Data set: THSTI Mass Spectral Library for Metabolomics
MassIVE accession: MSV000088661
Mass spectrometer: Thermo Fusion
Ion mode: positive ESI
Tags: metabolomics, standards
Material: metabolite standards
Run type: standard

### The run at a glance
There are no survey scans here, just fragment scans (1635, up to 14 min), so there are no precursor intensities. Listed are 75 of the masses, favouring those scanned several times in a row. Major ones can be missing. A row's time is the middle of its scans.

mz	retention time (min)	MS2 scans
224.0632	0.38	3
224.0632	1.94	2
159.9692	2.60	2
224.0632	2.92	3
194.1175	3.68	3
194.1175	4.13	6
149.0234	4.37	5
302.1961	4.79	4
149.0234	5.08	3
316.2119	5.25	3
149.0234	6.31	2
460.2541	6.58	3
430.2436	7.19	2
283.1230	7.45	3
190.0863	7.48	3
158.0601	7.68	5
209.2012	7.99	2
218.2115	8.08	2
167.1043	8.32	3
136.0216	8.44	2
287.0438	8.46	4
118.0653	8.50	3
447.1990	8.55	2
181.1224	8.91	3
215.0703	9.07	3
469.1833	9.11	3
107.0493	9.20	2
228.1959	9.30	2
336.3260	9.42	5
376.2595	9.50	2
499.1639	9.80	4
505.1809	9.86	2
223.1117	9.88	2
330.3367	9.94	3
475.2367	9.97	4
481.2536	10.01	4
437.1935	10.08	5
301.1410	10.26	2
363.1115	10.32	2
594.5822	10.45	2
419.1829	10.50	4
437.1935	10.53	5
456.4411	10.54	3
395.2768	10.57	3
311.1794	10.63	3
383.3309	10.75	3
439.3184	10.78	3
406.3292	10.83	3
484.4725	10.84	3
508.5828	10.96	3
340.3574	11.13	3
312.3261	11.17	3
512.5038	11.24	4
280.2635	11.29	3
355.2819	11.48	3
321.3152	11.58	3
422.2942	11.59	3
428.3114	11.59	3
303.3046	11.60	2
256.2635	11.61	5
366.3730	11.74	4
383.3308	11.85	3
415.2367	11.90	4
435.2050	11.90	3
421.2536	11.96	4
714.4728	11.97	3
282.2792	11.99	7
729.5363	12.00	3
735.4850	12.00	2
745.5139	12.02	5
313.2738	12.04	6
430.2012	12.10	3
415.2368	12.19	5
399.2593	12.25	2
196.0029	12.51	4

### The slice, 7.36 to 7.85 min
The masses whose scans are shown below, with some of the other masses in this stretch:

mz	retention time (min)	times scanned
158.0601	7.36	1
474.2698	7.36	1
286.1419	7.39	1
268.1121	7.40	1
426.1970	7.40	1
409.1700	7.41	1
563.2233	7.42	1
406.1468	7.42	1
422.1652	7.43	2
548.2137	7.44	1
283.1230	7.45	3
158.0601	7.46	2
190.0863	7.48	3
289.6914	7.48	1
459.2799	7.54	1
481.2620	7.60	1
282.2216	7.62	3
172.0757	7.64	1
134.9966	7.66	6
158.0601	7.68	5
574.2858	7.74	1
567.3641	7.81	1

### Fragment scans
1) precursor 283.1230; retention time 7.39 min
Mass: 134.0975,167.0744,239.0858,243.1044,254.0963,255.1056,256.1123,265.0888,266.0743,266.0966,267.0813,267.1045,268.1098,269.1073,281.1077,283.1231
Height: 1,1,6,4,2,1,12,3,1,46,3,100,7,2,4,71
Ion C20H15N2+, likely [M+H]+ of C20H14N2; structure open.
Possible structures for C20H14N2 [M+H]+ (probability): Nc1cc2[nH]c3ccc4ccccc4c3c2c2ccccc12: 0.31; perylene-3,9-diamine, Nc1ccc2c3cccc4c(N)ccc(c5cccc1c52)c43: 0.05; c1ccc2c3c(ccc2c1)Nc1c(ccc2ccccc12)N3: 0.03; other: 0.61
Annotated peaks: 239.0858 C19H11+ loss of CH4N2; 256.1123 C19H14N+ loss of HCN; 266.0966 C20H12N+ loss of NH3; 267.1045 C20H13N+•; 283.1231 C20H15N2+ (precursor)

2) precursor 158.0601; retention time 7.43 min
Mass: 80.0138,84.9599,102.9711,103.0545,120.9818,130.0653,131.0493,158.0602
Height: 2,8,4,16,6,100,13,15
Composition C10H8NO+; not identified further.
Annotated peaks: 103.0545 C8H7+ loss of C2HNO; 130.0653 C9H8N+ loss of CO; 131.0493 C9H7O+ loss of HCN; 158.0602 C10H8NO+ (precursor)

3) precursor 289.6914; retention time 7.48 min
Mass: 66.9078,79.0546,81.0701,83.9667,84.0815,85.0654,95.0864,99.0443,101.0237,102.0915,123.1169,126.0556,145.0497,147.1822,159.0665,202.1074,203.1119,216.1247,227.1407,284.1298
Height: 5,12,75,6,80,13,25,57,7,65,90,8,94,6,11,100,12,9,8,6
Fragments with one fitting formula: 85.0654 C5H9O+, 84.0815 C5H10N+, 81.0701 C6H9+, 79.0546 C6H7+. No formula scored well. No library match.

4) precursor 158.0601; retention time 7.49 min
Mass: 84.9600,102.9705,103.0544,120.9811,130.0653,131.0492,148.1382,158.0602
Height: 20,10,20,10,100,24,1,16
Tentative composition C10H8NO+.
Annotated peaks: 103.0544 C8H7+ loss of C2HNO; 130.0653 C9H8N+ loss of CO; 131.0492 C9H7O+ loss of HCN; 158.0602 C10H8NO+ (precursor)

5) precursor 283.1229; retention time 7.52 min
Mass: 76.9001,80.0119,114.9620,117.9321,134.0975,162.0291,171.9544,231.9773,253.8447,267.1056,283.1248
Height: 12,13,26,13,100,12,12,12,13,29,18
Composition C20H15N2+; not identified further. A better scan would help confirm this.

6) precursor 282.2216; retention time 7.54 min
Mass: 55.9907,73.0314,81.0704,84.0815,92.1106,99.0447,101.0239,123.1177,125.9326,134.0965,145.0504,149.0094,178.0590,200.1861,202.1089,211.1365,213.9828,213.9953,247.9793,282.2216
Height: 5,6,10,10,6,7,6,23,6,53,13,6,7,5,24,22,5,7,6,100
Ion C20H28N+, likely [M+H]+ of C20H27N; structure open. A better scan would help confirm this.
Annotated peaks: 81.0704 C6H9+; 84.0815 C5H10N+ loss of C15H18; 123.1177 C9H15+ loss of C11H13N; 134.0965 C9H12N+ loss of C11H16; 211.1365 C15H17N+•; 282.2216 C20H28N+ (precursor)

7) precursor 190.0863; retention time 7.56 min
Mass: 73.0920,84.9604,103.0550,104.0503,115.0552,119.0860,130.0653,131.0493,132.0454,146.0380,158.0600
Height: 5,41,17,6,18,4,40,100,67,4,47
Composition C11H12NO2+; not identified further.
Annotated peaks: 103.0550 C8H7+ loss of C3H5NO2; 104.0503 C7H6N+ loss of C4H6O2; 115.0552 C9H7+ loss of C2H5NO2; 119.0860 C9H11+ loss of C2HNO2; 130.0653 C9H8N+ loss of C2H4O2; 131.0493 C9H7O+ loss of C2H5NO; 132.0454 C8H6NO+ loss of C3H6O; 158.0600 C10H8NO+ loss of CH4O

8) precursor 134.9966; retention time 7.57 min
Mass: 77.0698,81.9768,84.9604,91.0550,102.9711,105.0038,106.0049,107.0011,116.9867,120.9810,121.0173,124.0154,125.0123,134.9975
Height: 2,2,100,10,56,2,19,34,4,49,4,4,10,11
Reads as calcium adduct ion (CaC2H7O4+).

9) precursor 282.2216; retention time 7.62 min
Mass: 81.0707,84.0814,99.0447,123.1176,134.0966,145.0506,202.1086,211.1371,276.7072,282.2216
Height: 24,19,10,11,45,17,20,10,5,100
Ion C20H28N+, likely [M+H]+ of C20H27N; structure open.
Possible structures for C20H27N [M+H]+ (probability): N-phenyl-4-(2,4,4-trimethylpentan-2-yl)aniline, CC(C)(C)CC(C)(C)c1ccc(Nc2ccccc2)cc1: 0.22; DBDPA, CC(C)(C)c1ccc(Nc2ccc(C(C)(C)C)cc2)cc1: 0.19; other: 0.59
Annotated peaks: 81.0707 C6H9+; 84.0814 C5H10N+ loss of C15H18; 123.1176 C9H15+ loss of C11H13N; 134.0966 C9H12N+ loss of C11H16; 282.2216 C20H28N+ (precursor)

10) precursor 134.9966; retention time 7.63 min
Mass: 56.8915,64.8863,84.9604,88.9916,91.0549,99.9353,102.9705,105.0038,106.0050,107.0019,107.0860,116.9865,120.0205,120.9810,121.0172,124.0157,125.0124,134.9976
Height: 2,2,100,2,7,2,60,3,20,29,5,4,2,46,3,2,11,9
Reads as calcium adduct ion (CaC2H7O4+).

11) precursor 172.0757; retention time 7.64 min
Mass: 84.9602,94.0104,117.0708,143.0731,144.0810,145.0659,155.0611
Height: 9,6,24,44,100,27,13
Composition C11H10NO+; not identified further.
Possible structures for C11H9NO [M+H]+ (probability): 2-(1H-indol-3-yl)prop-2-enal, C=C(C=O)c1c[nH]c2ccccc12: 0.18; other: 0.82
Annotated peaks: 117.0708 C9H9+ loss of C2HNO; 143.0731 C10H9N+•; 144.0810 C10H10N+ loss of CO; 145.0659 C10H9O+ loss of HCN

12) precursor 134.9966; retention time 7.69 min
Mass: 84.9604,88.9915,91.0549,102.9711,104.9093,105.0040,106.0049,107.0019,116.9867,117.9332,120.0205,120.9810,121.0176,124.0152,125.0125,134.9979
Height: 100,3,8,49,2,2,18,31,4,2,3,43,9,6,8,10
Reads as calcium adduct ion (CaC2H7O4+).

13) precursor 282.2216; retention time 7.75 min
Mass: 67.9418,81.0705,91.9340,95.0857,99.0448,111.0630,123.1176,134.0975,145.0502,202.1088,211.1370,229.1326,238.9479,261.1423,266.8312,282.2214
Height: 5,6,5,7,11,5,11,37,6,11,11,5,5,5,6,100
Ion C20H28N+, likely [M+H]+ of C20H27N; structure open.
Possible structures for C20H27N [M+H]+ (probability): DBDPA, CC(C)(C)c1ccc(Nc2ccc(C(C)(C)C)cc2)cc1: 0.38; other: 0.62
Annotated peaks: 81.0705 C6H9+; 95.0857 C7H11+ loss of C13H17N; 123.1176 C9H15+ loss of C11H13N; 134.0975 C9H12N+ loss of C11H16; 211.1370 C15H17N+•; 282.2214 C20H28N+ (precursor)

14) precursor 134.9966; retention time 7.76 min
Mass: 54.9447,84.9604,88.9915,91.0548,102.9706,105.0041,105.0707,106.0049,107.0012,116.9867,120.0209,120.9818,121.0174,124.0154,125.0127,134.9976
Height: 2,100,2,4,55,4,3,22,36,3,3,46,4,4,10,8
Reads as calcium adduct ion (CaC2H7O4+).

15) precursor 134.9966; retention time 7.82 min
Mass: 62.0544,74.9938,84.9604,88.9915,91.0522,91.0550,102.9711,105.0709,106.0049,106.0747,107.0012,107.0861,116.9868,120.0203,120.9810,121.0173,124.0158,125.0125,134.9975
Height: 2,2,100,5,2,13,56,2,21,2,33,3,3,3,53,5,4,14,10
Reads as calcium adduct ion (CaC2H7O4+).

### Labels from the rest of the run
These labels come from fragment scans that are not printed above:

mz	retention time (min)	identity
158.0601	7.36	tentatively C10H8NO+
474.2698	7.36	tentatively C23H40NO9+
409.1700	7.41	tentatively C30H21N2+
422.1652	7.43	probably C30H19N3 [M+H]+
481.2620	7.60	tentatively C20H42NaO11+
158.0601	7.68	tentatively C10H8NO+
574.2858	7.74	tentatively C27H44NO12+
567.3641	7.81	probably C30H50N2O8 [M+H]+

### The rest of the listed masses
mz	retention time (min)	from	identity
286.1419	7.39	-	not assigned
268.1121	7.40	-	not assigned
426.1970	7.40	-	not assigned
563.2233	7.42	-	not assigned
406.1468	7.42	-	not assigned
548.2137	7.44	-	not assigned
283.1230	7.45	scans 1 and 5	probably C20H14N2 [M+H]+
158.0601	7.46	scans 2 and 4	C10H8NO+
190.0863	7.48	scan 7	C11H12NO2+
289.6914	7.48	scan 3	not assigned
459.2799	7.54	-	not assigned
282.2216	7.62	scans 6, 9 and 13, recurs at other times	probably C20H27N [M+H]+ (perhaps background, or a peak's tail)
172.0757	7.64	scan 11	C11H10NO+
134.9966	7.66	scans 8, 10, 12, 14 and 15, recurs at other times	probably a calcium adduct ion (perhaps background, or a peak's tail)